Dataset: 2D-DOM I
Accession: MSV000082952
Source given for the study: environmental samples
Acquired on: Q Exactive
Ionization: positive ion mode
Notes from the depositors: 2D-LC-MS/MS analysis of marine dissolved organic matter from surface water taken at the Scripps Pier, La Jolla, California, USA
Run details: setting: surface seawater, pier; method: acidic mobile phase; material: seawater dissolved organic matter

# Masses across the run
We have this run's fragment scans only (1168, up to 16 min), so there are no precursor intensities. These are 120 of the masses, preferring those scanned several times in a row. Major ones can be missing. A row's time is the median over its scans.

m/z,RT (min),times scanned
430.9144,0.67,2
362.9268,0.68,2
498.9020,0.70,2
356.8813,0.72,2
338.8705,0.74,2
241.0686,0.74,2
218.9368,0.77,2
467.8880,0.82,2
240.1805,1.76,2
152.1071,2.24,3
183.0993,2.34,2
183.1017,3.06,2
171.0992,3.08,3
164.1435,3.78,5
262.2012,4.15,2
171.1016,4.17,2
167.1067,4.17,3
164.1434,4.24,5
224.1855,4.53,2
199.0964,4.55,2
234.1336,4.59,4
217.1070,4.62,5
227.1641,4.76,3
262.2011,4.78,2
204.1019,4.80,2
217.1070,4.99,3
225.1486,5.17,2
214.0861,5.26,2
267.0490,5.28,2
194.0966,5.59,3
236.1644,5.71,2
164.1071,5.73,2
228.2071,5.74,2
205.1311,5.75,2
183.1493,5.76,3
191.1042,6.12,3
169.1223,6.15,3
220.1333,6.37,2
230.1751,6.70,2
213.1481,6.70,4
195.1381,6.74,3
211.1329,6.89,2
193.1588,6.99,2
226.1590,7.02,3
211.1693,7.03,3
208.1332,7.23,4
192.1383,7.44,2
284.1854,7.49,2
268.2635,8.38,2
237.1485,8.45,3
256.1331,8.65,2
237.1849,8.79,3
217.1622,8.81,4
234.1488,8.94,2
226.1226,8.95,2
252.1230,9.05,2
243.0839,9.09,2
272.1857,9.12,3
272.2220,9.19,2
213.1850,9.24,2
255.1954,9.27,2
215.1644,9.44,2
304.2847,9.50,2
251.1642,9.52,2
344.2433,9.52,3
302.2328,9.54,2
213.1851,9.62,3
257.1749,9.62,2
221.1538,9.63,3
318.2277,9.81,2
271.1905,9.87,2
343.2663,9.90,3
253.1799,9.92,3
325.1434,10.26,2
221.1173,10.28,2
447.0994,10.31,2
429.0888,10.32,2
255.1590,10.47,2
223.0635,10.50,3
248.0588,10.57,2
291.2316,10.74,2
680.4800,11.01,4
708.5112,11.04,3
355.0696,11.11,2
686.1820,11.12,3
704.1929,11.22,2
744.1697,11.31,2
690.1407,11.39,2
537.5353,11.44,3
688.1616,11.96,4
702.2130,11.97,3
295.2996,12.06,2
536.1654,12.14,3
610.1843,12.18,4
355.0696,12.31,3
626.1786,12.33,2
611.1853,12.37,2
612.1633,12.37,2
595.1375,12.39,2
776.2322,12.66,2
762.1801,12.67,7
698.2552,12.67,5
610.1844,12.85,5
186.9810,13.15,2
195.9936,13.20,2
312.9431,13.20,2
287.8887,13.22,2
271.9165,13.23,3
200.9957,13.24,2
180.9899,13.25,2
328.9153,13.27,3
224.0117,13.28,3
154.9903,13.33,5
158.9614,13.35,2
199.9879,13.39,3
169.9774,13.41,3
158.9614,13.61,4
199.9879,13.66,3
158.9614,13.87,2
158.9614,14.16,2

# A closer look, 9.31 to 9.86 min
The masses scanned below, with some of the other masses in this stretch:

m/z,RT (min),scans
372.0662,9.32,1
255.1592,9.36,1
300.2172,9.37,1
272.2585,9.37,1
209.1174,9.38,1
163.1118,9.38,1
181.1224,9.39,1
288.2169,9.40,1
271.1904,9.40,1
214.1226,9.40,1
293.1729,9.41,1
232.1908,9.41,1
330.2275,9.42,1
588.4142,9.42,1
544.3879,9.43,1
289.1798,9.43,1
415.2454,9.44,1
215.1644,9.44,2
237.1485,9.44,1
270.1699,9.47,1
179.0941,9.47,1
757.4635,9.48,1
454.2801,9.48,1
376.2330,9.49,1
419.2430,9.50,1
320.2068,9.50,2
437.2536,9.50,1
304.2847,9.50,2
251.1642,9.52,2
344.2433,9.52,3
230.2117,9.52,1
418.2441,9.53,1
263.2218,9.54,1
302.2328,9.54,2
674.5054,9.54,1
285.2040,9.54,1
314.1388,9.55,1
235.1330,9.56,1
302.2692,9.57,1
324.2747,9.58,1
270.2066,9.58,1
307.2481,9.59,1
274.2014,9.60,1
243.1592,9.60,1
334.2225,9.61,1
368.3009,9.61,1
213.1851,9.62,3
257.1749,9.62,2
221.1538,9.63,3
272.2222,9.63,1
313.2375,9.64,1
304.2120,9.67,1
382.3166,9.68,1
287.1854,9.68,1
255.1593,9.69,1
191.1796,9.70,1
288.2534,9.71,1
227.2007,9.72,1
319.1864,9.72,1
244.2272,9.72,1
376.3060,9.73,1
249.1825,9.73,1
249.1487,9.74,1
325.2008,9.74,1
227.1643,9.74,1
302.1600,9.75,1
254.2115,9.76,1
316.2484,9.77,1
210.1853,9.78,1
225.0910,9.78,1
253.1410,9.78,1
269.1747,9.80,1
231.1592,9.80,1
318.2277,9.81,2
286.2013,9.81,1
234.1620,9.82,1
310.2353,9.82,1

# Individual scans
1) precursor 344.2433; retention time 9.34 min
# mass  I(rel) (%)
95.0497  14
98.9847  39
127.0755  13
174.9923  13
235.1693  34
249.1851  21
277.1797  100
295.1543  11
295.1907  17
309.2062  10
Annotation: Likely formula C18H30O5 ([M+NH4]+, ion C18H34NO5+). Confidence 0.96.
Assigned peaks:
- 95.0497 = C6H7O+
- 127.0755 = C7H11O2+
- 235.1693 = C15H23O2+
- 249.1851 = C16H25O2+
- 277.1797 = C17H25O3+
- 295.1907 = C17H27O4+
- 309.2062 = C18H29O4+ (H2O + NH3 lost)

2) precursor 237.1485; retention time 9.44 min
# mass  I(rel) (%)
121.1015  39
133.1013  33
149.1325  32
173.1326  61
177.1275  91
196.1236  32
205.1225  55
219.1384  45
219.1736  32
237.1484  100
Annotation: The ion is C14H21O3+. May be an in-source fragment. Confidence 1.00.
Assigned peaks:
- 121.1015 = C9H13+
- 133.1013 = C10H13+
- 149.1325 = C11H17+ (C3H4O3 lost)
- 173.1326 = C13H17+ (CH2O2 + H2O lost)
- 177.1275 = C12H17O+ (C2H4O2 lost)
- 205.1225 = C13H17O2+ (CH4O lost)
- 219.1384 = C14H19O2+ (H2O lost)
- 237.1484 = C14H21O3+ (precursor)

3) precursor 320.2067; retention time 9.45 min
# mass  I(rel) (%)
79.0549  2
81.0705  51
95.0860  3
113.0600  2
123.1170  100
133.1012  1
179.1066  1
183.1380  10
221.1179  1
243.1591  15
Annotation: The ion is C15H30NO6+. Confidence 1.00.
Assigned peaks:
- 81.0705 = C6H9+
- 123.1170 = C9H15+
- 183.1380 = C11H19O2+
- 243.1591 = C13H23O4+ (C2H7NO2 lost)

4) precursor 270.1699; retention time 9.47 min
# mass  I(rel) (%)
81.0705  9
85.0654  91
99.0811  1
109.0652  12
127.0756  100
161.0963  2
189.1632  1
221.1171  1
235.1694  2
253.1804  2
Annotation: Formula only (level 4): ion C14H24NO4+; adduct uncertain.
Assigned peaks:
- 81.0705 = C6H9+
- 85.0654 = C5H9O+
- 109.0652 = C7H9O+
- 127.0756 = C7H11O2+

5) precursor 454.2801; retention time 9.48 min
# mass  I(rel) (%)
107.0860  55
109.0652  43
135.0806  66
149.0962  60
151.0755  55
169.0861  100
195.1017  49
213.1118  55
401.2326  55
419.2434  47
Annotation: Likely formula C24H36O7 ([M+NH4]+, ion C24H40NO7+). Confidence 0.99.
Assigned peaks:
- 107.0860 = C8H11+
- 109.0652 = C7H9O+
- 135.0806 = C9H11O+
- 149.0962 = C10H13O+
- 151.0755 = C9H11O2+
- 169.0861 = C9H13O3+
- 195.1017 = C11H15O3+
- 213.1118 = C11H17O4+
- 401.2326 = C24H33O5+ (2 H2O + NH3 lost)
- 419.2434 = C24H35O6+ (H2O + NH3 lost)

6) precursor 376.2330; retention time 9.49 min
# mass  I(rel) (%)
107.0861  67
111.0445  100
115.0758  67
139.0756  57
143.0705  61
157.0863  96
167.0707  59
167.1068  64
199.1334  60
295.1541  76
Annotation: Likely formula C18H30O7 ([M+NH4]+, ion C18H34NO7+). Confidence 0.92.
Assigned peaks:
- 107.0861 = C8H11+
- 111.0445 = C6H7O2+
- 115.0758 = C6H11O2+
- 139.0756 = C8H11O2+
- 143.0705 = C7H11O3+
- 157.0863 = C8H13O3+
- 167.0707 = C9H11O3+
- 167.1068 = C10H15O2+
- 199.1334 = C11H19O3+
- 295.1541 = C16H23O5+

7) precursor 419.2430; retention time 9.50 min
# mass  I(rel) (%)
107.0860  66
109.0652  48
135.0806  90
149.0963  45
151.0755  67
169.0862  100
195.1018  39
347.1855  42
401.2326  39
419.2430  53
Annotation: Comes out with scan 5, and the two masses fit one molecule, C24H36O7, as [M+NH4]+ there and [M+H-H2O]+ here. So this ion is probably C24H35O6+.
Assigned peaks:
- 107.0860 = C8H11+
- 109.0652 = C7H9O+
- 135.0806 = C9H11O+
- 149.0963 = C10H13O+
- 151.0755 = C9H11O2+
- 169.0862 = C9H13O3+
- 195.1018 = C11H15O3+
- 347.1855 = C20H27O5+ (C4H8O lost)
- 401.2326 = C24H33O5+ (H2O lost)
- 419.2430 = C24H35O6+ (precursor)

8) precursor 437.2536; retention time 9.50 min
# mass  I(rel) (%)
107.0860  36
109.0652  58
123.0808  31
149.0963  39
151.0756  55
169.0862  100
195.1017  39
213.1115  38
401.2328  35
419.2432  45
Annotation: Appears at about the same time as scan 5, and the two masses fit one molecule, C24H36O7, as [M+NH4]+ there and [M+H]+ here. That would make the ion C24H37O7+.
Assigned peaks:
- 107.0860 = C8H11+
- 109.0652 = C7H9O+
- 123.0808 = C8H11O+
- 149.0963 = C10H13O+
- 151.0756 = C9H11O2+
- 169.0862 = C9H13O3+
- 195.1017 = C11H15O3+
- 401.2328 = C24H33O5+ (2 H2O lost)
- 419.2432 = C24H35O6+ (H2O lost)

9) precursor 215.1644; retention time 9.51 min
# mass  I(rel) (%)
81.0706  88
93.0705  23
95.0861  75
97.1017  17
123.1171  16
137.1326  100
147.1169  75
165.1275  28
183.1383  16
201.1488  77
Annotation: Likely formula C12H22O3 ([M+H]+, ion C12H23O3+). Confidence 0.98.
Assigned peaks:
- 81.0706 = C6H9+
- 93.0705 = C7H9+
- 95.0861 = C7H11+
- 97.1017 = C7H13+
- 123.1171 = C9H15+ (C3H8O3 lost)
- 137.1326 = C10H17+ (C2H6O3 lost)
- 147.1169 = C11H15+
- 165.1275 = C11H17O+
- 183.1383 = C11H19O2+ (CH4O lost)
- 201.1488 = C11H21O3+ (CH2 lost)

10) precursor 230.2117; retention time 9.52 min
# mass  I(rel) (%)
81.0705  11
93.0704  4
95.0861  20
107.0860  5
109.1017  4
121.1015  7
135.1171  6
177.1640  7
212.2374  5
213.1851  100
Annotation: Likely formula C13H24O2 ([M+NH4]+, ion C13H28NO2+). Confidence 0.96.
Chance of each structure for C13H24O2 [M+NH4]+:
- 11-methyldodecane-2,10-dione, CC(=O)CCCCCCCC(=O)C(C)C: 0.08
- tridecane-2,12-dione, CC(=O)CCCCCCCCCC(C)=O: 0.05
- none of these: 0.87
Assigned peaks:
- 81.0705 = C6H9+
- 95.0861 = C7H11+
- 107.0860 = C8H11+
- 109.1017 = C8H13+
- 121.1015 = C9H13+
- 135.1171 = C10H15+
- 177.1640 = C13H21+ (2 H2O + NH3 lost)
- 213.1851 = C13H25O2+ (NH3 lost)

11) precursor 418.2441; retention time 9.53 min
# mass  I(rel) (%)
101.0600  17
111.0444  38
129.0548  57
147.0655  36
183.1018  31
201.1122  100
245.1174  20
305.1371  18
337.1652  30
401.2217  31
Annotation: The ion is C20H36NO8+. Confidence 1.00.
Assigned peaks:
- 101.0600 = C5H9O2+
- 111.0444 = C6H7O2+
- 129.0548 = C6H9O3+
- 147.0655 = C6H11O4+
- 183.1018 = C10H15O3+
- 201.1122 = C10H17O4+
- 337.1652 = C18H25O6+

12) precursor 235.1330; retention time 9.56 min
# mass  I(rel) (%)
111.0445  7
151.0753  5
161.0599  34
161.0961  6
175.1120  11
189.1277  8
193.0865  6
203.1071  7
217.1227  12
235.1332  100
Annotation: The ion is C14H19O3+. Confidence 1.00.
Assigned peaks:
- 111.0445 = C6H7O2+
- 151.0753 = C9H11O2+ (C5H8O lost)
- 161.0599 = C10H9O2+ (C4H10O lost)
- 161.0961 = C11H13O+ (C3H6O2 lost)
- 175.1120 = C12H15O+ (C2H4O2 lost)
- 189.1277 = C13H17O+ (CH2O2 lost)
- 193.0865 = C11H13O3+ (C3H6 lost)
- 203.1071 = C13H15O2+ (CH4O lost)
- 217.1227 = C14H17O2+ (H2O lost)
- 235.1332 = C14H19O3+ (precursor)

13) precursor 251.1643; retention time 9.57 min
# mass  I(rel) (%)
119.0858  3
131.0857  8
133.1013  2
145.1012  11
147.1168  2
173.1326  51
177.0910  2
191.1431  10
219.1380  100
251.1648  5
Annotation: The ion is C15H23O3+. Confidence 1.00.
Assigned peaks:
- 131.0857 = C10H11+
- 145.1012 = C11H13+
- 173.1326 = C13H17+ (C2H6O3 lost)
- 191.1431 = C13H19O+ (C2H4O2 lost)
- 219.1380 = C14H19O2+ (CH4O lost)
- 251.1648 = C15H23O3+ (precursor)

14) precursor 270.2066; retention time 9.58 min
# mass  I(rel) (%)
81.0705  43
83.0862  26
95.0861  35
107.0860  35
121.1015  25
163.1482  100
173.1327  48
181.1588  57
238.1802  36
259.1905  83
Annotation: The ion is C15H28NO3+. Confidence 0.91.
Assigned peaks:
- 81.0705 = C6H9+
- 83.0862 = C6H11+
- 95.0861 = C7H11+
- 107.0860 = C8H11+
- 121.1015 = C9H13+
- 163.1482 = C12H19+
- 173.1327 = C13H17+
- 181.1588 = C12H21O+ (C3H7NO2 lost)
- 238.1802 = C14H24NO2+ (CH4O lost)

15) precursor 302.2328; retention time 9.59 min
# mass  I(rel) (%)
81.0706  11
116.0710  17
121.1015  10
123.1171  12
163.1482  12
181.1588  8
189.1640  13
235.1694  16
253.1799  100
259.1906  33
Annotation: The ion is C16H32NO4+. Confidence 1.00.
Assigned peaks:
- 81.0706 = C6H9+
- 121.1015 = C9H13+
- 123.1171 = C9H15+
- 163.1482 = C12H19+
- 181.1588 = C12H21O+
- 189.1640 = C14H21+
- 235.1694 = C15H23O2+
- 253.1799 = C15H25O3+
- 259.1906 = C14H27O4+ (C2H5N lost)

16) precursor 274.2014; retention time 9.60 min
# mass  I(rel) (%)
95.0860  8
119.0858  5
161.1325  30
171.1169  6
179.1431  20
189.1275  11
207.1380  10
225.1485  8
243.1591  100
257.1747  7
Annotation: The ion is C14H28NO4+. Confidence 1.00.
Assigned peaks:
- 95.0860 = C7H11+
- 119.0858 = C9H11+
- 161.1325 = C12H17+
- 171.1169 = C13H15+
- 179.1431 = C12H19O+
- 189.1275 = C13H17O+
- 207.1380 = C13H19O2+
- 225.1485 = C13H21O3+
- 243.1591 = C13H23O4+ (CH5N lost)
- 257.1747 = C14H25O4+ (NH3 lost)

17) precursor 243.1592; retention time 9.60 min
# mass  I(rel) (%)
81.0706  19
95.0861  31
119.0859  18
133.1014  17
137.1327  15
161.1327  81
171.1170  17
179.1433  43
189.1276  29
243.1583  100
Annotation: The ion is C13H23O4+. Confidence 1.00.
Assigned peaks:
- 81.0706 = C6H9+
- 95.0861 = C7H11+
- 119.0859 = C9H11+
- 133.1014 = C10H13+
- 137.1327 = C10H17+
- 161.1327 = C12H17+
- 171.1170 = C13H15+
- 179.1433 = C12H19O+ (CH2O2 + H2O lost)
- 189.1276 = C13H17O+ (3 H2O lost)
- 243.1583 = C13H23O4+ (precursor)

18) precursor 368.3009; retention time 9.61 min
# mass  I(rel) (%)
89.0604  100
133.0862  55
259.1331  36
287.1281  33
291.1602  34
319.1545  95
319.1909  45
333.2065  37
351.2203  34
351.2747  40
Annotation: Likely formula C18H38O6 ([M+NH4]+, ion C18H42NO6+). Confidence 0.96.
Chance of each structure for C18H38O6 [M+NH4]+:
- 3,6,9,12,15-Pentaoxatricosan-1-ol, CCCCCCCCOCCOCCOCCOCCOCCO: 0.16
- none of these: 0.84
Assigned peaks:
- 89.0604 = C4H9O2+
- 133.0862 = C6H13O3+
- 351.2747 = C18H39O6+ (NH3 lost)

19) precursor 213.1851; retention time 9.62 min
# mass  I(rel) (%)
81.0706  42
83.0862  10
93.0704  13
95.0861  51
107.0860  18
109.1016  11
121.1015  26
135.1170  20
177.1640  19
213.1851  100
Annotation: Likely formula C13H24O2 ([M+H]+, ion C13H25O2+). Confidence 0.90.
Assigned peaks:
- 81.0706 = C6H9+
- 83.0862 = C6H11+
- 93.0704 = C7H9+
- 95.0861 = C7H11+
- 107.0860 = C8H11+
- 109.1016 = C8H13+
- 135.1170 = C10H15+
- 177.1640 = C13H21+ (2 H2O lost)
- 213.1851 = C13H25O2+ (precursor)

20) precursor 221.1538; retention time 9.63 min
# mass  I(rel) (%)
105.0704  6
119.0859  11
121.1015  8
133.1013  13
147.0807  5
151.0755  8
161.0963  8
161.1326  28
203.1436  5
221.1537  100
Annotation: The ion is C14H21O2+. Confidence 1.00.
Assigned peaks:
- 105.0704 = C8H9+
- 119.0859 = C9H11+
- 121.1015 = C9H13+
- 133.1013 = C10H13+ (C4H8O2 lost)
- 147.0807 = C10H11O+ (C4H10O lost)
- 151.0755 = C9H11O2+ (C5H10 lost)
- 161.0963 = C11H13O+ (C3H8O lost)
- 161.1326 = C12H17+ (C2H4O2 lost)
- 203.1436 = C14H19O+ (H2O lost)
- 221.1537 = C14H21O2+ (precursor)

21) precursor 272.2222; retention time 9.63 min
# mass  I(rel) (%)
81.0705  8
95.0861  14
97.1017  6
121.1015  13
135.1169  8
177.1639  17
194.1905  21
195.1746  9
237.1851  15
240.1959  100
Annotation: The ion is C15H30NO3+. Confidence 1.00.
Assigned peaks:
- 81.0705 = C6H9+
- 95.0861 = C7H11+
- 97.1017 = C7H13+
- 121.1015 = C9H13+
- 135.1169 = C10H15+
- 177.1639 = C13H21+
- 194.1905 = C13H24N+ (C2H6O3 lost)
- 195.1746 = C13H23O+ (C2H7NO2 lost)
- 237.1851 = C15H25O2+ (H2O + NH3 lost)
- 240.1959 = C14H26NO2+ (CH4O lost)

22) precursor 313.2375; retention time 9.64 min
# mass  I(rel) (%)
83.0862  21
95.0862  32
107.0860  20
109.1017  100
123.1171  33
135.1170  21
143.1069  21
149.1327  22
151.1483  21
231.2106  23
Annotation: The ion is C18H33O4+. Confidence 1.00.
Assigned peaks:
- 83.0862 = C6H11+
- 95.0862 = C7H11+
- 107.0860 = C8H11+
- 109.1017 = C8H13+
- 123.1171 = C9H15+
- 135.1170 = C10H15+
- 143.1069 = C8H15O2+
- 149.1327 = C11H17+
- 151.1483 = C11H19+
- 231.2106 = C17H27+

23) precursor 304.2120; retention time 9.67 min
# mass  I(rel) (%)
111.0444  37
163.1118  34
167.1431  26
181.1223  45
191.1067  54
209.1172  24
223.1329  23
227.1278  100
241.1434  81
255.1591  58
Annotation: Likely formula C15H26O5 ([M+NH4]+, ion C15H30NO5+). Confidence 0.90.
Assigned peaks:
- 111.0444 = C6H7O2+
- 163.1118 = C11H15O+
- 167.1431 = C11H19O+
- 191.1067 = C12H15O2+
- 209.1172 = C12H17O3+
- 223.1329 = C13H19O3+
- 227.1278 = C12H19O4+
- 241.1434 = C13H21O4+
- 255.1591 = C14H23O4+

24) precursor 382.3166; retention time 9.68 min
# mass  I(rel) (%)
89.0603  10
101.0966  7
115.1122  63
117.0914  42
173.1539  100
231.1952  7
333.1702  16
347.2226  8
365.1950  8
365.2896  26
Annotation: Likely formula C19H40O6 ([M+NH4]+, ion C19H44NO6+). Confidence 0.98.
Assigned peaks:
- 89.0603 = C4H9O2+
- 101.0966 = C6H13O+
- 115.1122 = C7H15O+
- 117.0914 = C6H13O2+
- 173.1539 = C10H21O2+
- 365.2896 = C19H41O6+ (NH3 lost)

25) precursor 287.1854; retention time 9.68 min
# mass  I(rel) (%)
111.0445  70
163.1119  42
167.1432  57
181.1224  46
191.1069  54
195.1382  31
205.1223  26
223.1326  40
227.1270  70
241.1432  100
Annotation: Appears at about the same time as scan 23, and together they fit one molecule, C15H26O5, as [M+NH4]+ there and [M+H]+ here. So this ion is probably C15H27O5+.
Assigned peaks:
- 111.0445 = C6H7O2+
- 167.1432 = C11H19O+
- 181.1224 = C11H17O2+
- 191.1069 = C12H15O2+
- 195.1382 = C12H19O2+ (C3H8O3 lost)
- 205.1223 = C13H17O2+
- 223.1326 = C13H19O3+
- 241.1432 = C13H21O4+ (C2H6O lost)

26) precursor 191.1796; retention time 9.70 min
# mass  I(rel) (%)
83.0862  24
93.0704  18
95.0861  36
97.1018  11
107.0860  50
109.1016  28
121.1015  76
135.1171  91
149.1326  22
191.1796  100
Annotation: The ion is C14H23+. May be an in-source fragment. Confidence 1.00.
Assigned peaks:
- 83.0862 = C6H11+
- 93.0704 = C7H9+ (C7H14 lost)
- 95.0861 = C7H11+ (C7H12 lost)
- 97.1018 = C7H13+ (C7H10 lost)
- 107.0860 = C8H11+ (C6H12 lost)
- 109.1016 = C8H13+ (C6H10 lost)
- 121.1015 = C9H13+ (C5H10 lost)
- 135.1171 = C10H15+ (C4H8 lost)
- 149.1326 = C11H17+ (C3H6 lost)
- 191.1796 = C14H23+ (precursor)

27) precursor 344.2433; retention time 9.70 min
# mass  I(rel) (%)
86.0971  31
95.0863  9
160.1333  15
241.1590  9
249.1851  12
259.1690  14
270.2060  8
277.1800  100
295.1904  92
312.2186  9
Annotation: The ion is C18H34NO5+. Confidence 1.00.
Assigned peaks:
- 95.0863 = C7H11+
- 160.1333 = C8H18NO2+
- 241.1590 = C17H21O+
- 249.1851 = C16H25O2+
- 259.1690 = C17H23O2+
- 270.2060 = C15H28NO3+ (C3H6O2 lost)
- 277.1800 = C17H25O3+
- 295.1904 = C17H27O4+
- 312.2186 = C17H30NO4+ (CH4O lost)

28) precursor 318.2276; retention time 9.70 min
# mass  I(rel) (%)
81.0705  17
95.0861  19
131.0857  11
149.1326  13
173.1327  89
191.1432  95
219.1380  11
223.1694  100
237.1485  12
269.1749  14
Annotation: Likely formula C16H28O5 ([M+NH4]+, ion C16H32NO5+). Confidence 0.99.
Assigned peaks:
- 81.0705 = C6H9+
- 95.0861 = C7H11+
- 131.0857 = C10H11+
- 149.1326 = C11H17+
- 173.1327 = C13H17+
- 191.1432 = C13H19O+
- 219.1380 = C14H19O2+
- 223.1694 = C14H23O2+
- 237.1485 = C14H21O3+
- 269.1749 = C15H25O4+

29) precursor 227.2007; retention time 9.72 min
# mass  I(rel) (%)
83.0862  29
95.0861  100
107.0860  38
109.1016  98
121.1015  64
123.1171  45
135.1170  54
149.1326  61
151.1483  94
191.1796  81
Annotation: The ion is C14H27O2+. Confidence 1.00.
Assigned peaks:
- 83.0862 = C6H11+
- 95.0861 = C7H11+
- 107.0860 = C8H11+
- 109.1016 = C8H13+
- 121.1015 = C9H13+
- 123.1171 = C9H15+
- 149.1326 = C11H17+
- 151.1483 = C11H19+ (C3H8O2 lost)
- 191.1796 = C14H23+ (2 H2O lost)

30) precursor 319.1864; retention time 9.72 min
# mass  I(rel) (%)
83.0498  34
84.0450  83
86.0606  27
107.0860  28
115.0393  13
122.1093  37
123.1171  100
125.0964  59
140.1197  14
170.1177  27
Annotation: The ion is C14H27N2O6+. Another ion of the same compound would help confirm this. Confidence 0.95.
Assigned peaks:
- 83.0498 = C5H7O+
- 84.0450 = C4H6NO+
- 86.0606 = C4H8NO+
- 107.0860 = C8H11+
- 115.0393 = C5H7O3+
- 123.1171 = C9H15+
- 125.0964 = C8H13O+
- 170.1177 = C9H16NO2+

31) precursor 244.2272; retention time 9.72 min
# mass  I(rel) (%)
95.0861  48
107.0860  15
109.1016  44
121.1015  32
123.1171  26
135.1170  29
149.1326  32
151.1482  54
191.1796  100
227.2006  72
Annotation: The ion is C14H30NO2+. Confidence 1.00.
Assigned peaks:
- 95.0861 = C7H11+
- 107.0860 = C8H11+
- 109.1016 = C8H13+
- 121.1015 = C9H13+
- 123.1171 = C9H15+
- 149.1326 = C11H17+
- 151.1482 = C11H19+
- 191.1796 = C14H23+ (2 H2O + NH3 lost)
- 227.2006 = C14H27O2+ (NH3 lost)

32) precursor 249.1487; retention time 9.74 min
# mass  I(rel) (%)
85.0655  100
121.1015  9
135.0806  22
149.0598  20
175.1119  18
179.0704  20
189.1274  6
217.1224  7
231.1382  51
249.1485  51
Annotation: Likely formula C15H20O3 ([M+H]+, ion C15H21O3+). Confidence 0.90.
Assigned peaks:
- 85.0655 = C5H9O+
- 121.1015 = C9H13+
- 135.0806 = C9H11O+
- 149.0598 = C9H9O2+
- 175.1119 = C12H15O+ (C3H6O2 lost)
- 179.0704 = C10H11O3+ (C5H10 lost)
- 189.1274 = C13H17O+ (C2H4O2 lost)
- 217.1224 = C14H17O2+ (CH4O lost)
- 231.1382 = C15H19O2+ (H2O lost)
- 249.1485 = C15H21O3+ (precursor)

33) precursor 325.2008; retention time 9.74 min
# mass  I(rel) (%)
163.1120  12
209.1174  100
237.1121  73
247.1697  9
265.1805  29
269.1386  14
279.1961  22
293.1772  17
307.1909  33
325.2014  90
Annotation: The ion is C18H29O5+. Confidence 0.97.
Assigned peaks:
- 163.1120 = C11H15O+
- 209.1174 = C12H17O3+
- 237.1121 = C13H17O4+ (C5H12O lost)
- 247.1697 = C16H23O2+ (C2H6O3 lost)
- 265.1805 = C16H25O3+ (C2H4O2 lost)
- 269.1386 = C14H21O5+ (C4H8 lost)
- 279.1961 = C17H27O3+ (CH2O2 lost)
- 307.1909 = C18H27O4+ (H2O lost)
- 325.2014 = C18H29O5+ (precursor)

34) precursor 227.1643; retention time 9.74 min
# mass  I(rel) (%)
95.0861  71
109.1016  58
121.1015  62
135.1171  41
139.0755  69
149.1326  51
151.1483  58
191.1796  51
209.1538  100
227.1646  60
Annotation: The ion is C13H23O3+. Confidence 1.00.
Assigned peaks:
- 95.0861 = C7H11+
- 109.1016 = C8H13+
- 121.1015 = C9H13+
- 135.1171 = C10H15+ (C3H8O3 lost)
- 139.0755 = C8H11O2+ (C5H12O lost)
- 149.1326 = C11H17+ (C2H6O3 lost)
- 151.1483 = C11H19+ (C2H4O3 lost)
- 209.1538 = C13H21O2+ (H2O lost)
- 227.1646 = C13H23O3+ (precursor)

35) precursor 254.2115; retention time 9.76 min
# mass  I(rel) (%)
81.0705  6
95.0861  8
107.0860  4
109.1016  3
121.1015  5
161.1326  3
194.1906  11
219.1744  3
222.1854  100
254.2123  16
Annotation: The ion is C15H28NO2+. Confidence 0.99.
Assigned peaks:
- 81.0705 = C6H9+
- 95.0861 = C7H11+
- 121.1015 = C9H13+
- 194.1906 = C13H24N+ (C2H4O2 lost)
- 222.1854 = C14H24NO+ (CH4O lost)
- 254.2123 = C15H28NO2+ (precursor)

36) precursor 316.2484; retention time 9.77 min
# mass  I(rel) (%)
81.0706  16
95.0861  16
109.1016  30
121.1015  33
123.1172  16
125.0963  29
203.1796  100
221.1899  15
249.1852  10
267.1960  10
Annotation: Likely formula C17H30O4 ([M+NH4]+, ion C17H34NO4+). Confidence 0.92.
Assigned peaks:
- 81.0706 = C6H9+
- 95.0861 = C7H11+
- 109.1016 = C8H13+
- 121.1015 = C9H13+
- 123.1172 = C9H15+
- 125.0963 = C8H13O+
- 203.1796 = C15H23+
- 221.1899 = C15H25O+
- 249.1852 = C16H25O2+
- 267.1960 = C16H27O3+

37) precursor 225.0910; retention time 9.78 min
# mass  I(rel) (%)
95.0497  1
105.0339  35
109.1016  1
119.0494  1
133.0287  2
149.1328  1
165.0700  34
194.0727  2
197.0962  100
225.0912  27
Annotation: The ion is C15H13O2+. Confidence 1.00.
Assigned peaks:
- 105.0339 = C7H5O+
- 165.0700 = C13H9+ (C2H4O2 lost)
- 197.0962 = C14H13O+ (CO lost)
- 225.0912 = C15H13O2+ (precursor)

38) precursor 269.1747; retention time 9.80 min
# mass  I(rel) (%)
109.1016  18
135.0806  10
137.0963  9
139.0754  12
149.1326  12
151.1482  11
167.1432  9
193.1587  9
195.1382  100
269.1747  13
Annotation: Likely formula C15H24O4 ([M+H]+, ion C15H25O4+). Confidence 0.91.
Assigned peaks:
- 109.1016 = C8H13+
- 135.0806 = C9H11O+
- 137.0963 = C9H13O+
- 139.0754 = C8H11O2+
- 149.1326 = C11H17+
- 151.1482 = C11H19+
- 167.1432 = C11H19O+
- 193.1587 = C13H21O+ (C2H4O3 lost)
- 195.1382 = C12H19O2+ (C3H6O2 lost)
- 269.1747 = C15H25O4+ (precursor)

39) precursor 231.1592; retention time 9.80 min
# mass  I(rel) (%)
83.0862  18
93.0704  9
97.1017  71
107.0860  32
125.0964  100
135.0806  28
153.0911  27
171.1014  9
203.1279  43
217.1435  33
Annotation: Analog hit: Azelaic acid | O=C(O)CCCCCCCC(=O)O | [M+H]+ | delta +42.0470 | +C3H6. 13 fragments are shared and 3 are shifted. Likely C12H22O4, observed as [M+H]+. Treat the relationship as a lead only.
Assigned peaks:
- 83.0862 = C6H11+
- 93.0704 = C7H9+
- 97.1017 = C7H13+
- 107.0860 = C8H11+
- 125.0964 = C8H13O+
- 135.0806 = C9H11O+
- 153.0911 = C9H13O2+
- 171.1014 = C9H15O3+ (C3H8O lost)

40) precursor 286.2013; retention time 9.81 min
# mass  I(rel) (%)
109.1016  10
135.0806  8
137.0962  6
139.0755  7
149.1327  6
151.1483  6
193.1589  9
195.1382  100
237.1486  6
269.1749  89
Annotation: Elutes with scan 38, and together they fit one molecule, C15H24O4, as [M+H]+ there and [M+NH4]+ here. The ion is then C15H28NO4+.
Assigned peaks:
- 109.1016 = C8H13+
- 135.0806 = C9H11O+
- 137.0962 = C9H13O+
- 139.0755 = C8H11O2+
- 149.1327 = C11H17+
- 151.1483 = C11H19+
- 193.1589 = C13H21O+ (C2H7NO3 lost)
- 195.1382 = C12H19O2+ (C3H9NO2 lost)
- 237.1486 = C14H21O3+
- 269.1749 = C15H25O4+ (NH3 lost)

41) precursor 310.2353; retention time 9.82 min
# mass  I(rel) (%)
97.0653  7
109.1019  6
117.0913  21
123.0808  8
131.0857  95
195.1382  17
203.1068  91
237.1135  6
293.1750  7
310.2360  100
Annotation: [M+Na]+ of C16H33NO3; a weak lead is Lauryl diethanolamide, CCCCCCCCCCCC(=O)N(CCO)CCO or something close to it. Another ion of the same compound would help confirm this. Confidence 0.53.
Assigned peaks:
- 97.0653 = C6H9O+
- 109.1019 = C8H13+
- 117.0913 = C6H13O2+
- 123.0808 = C8H11O+
- 131.0857 = C10H11+
- 310.2360 = C16H33NNaO3+ (precursor)

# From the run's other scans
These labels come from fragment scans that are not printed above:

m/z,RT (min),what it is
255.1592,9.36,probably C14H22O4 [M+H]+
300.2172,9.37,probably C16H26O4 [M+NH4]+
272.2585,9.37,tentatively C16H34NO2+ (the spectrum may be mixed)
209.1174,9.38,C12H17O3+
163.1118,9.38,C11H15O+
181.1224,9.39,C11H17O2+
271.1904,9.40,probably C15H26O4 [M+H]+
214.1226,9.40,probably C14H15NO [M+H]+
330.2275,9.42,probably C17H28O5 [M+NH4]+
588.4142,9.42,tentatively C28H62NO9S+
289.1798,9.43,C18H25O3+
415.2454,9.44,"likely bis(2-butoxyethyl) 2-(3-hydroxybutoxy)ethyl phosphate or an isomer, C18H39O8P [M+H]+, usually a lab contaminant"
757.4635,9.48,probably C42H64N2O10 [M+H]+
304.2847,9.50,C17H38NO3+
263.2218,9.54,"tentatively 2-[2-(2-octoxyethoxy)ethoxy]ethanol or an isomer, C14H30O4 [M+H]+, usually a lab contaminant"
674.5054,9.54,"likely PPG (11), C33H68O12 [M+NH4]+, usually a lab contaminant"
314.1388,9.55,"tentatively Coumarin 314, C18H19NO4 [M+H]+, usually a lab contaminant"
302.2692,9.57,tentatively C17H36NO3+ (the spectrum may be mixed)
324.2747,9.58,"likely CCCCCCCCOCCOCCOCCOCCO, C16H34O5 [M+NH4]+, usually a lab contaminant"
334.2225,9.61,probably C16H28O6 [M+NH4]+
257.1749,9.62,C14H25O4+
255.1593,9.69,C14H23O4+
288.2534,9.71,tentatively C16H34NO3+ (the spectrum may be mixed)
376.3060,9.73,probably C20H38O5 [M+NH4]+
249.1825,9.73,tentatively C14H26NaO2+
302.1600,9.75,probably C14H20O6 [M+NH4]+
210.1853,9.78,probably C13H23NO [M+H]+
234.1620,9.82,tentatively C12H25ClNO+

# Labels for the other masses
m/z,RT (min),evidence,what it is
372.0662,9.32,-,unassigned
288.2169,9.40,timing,probably [M+NH4]+ of the molecule that gives 271.1904 (C15H26O4)
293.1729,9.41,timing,probably [M+Na]+ of the molecule that gives 271.1904 (C15H26O4)
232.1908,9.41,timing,probably [M+NH4]+ of the molecule that gives 215.1644 (C12H22O3)
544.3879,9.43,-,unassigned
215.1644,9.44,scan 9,probably C12H22O3 [M+H]+
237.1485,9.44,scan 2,C14H21O3+
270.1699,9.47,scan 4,C14H24NO4+
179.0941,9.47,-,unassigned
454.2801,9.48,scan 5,probably C24H36O7 [M+NH4]+
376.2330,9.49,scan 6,probably C18H30O7 [M+NH4]+
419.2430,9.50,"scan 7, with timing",probably [M+H-H2O]+ of the molecule that gives 454.2801 (C24H36O7)
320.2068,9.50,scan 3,C15H30NO6+
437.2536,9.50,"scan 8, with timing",probably [M+H]+ of the molecule that gives 454.2801 (C24H36O7)
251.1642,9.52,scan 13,C15H23O3+
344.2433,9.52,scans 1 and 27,probably C18H30O5 [M+NH4]+
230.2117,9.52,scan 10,probably C13H24O2 [M+NH4]+
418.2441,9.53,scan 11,C20H36NO8+
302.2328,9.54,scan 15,C16H32NO4+
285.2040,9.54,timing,"probably [M+Na]+ of the molecule that gives 263.2218 (tentatively 2-[2-(2-octoxyethoxy)ethoxy]ethanol or an isomer), usually a lab contaminant"
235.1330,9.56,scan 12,C14H19O3+
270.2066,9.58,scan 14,C15H28NO3+
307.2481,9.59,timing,"probably [M+H]+ of the molecule that gives 324.2747 (likely CCCCCCCCOCCOCCOCCOCCO), usually a lab contaminant"
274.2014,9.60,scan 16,C14H28NO4+
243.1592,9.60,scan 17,C13H23O4+
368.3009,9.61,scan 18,probably C18H38O6 [M+NH4]+
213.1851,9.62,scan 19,probably C13H24O2 [M+H]+
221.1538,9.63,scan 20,C14H21O2+
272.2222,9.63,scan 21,C15H30NO3+
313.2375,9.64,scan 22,C18H33O4+
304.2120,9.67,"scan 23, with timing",probably [M+NH4]+ of the molecule that gives 287.1854 (C15H26O5)
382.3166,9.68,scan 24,probably C19H40O6 [M+NH4]+
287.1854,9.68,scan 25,probably C15H26O5 [M+H]+
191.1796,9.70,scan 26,C14H23+
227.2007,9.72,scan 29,C14H27O2+
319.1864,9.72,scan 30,probably C14H27N2O6+
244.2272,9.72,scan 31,C14H30NO2+
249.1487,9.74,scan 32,probably C15H20O3 [M+H]+
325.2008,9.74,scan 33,C18H29O5+
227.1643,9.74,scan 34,C13H23O3+
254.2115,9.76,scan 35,C15H28NO2+
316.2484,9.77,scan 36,probably C17H30O4 [M+NH4]+
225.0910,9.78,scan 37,C15H13O2+
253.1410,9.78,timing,probably [M+Na]+ of the molecule that gives 231.1592 (C12H22O4)
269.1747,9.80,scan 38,probably C15H24O4 [M+H]+
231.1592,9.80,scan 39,probably C12H22O4 [M+H]+
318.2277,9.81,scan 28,probably C16H28O5 [M+NH4]+
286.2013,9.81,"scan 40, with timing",probably [M+NH4]+ of the molecule that gives 269.1747 (C15H24O4)
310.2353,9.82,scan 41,"tentatively Lauryl diethanolamide or an isomer, C16H33NO3 [M+Na]+, usually a lab contaminant"

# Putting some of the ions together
- At 9.40 min, 3 masses probably come from one molecule, C15H26O4: 271.1904 [M+H]+, 293.1729 [M+Na]+ and 288.2169 [M+NH4]+.
- At 9.44 min, 2 masses probably come from one molecule, C12H22O3: 215.1644 [M+H]+ and 232.1908 [M+NH4]+.
- At 9.48 min, 3 masses probably come from one molecule, C24H36O7: 454.2801 [M+NH4]+, 437.2536 [M+H]+ and 419.2430 [M+H-H2O]+.
- At 9.54 min, 2 masses probably come from one molecule, tentatively 2-[2-(2-octoxyethoxy)ethoxy]ethanol or an isomer (C14H30O4), usually a lab contaminant: 263.2218 [M+H]+ and 285.2040 [M+Na]+.
- At 9.58 min, 2 masses probably come from one molecule, likely CCCCCCCCOCCOCCOCCOCCO (C16H34O5), usually a lab contaminant: 324.2747 [M+NH4]+ and 307.2481 [M+H]+.
- At 9.68 min, 2 masses probably come from one molecule, C15H26O5: 287.1854 [M+H]+ and 304.2120 [M+NH4]+.
- At 9.80 min, 2 masses probably come from one molecule, C15H24O4: 269.1747 [M+H]+ and 286.2013 [M+NH4]+.
- At 9.80 min, 2 masses probably come from one molecule, C12H22O4: 231.1592 [M+H]+ and 253.1410 [M+Na]+.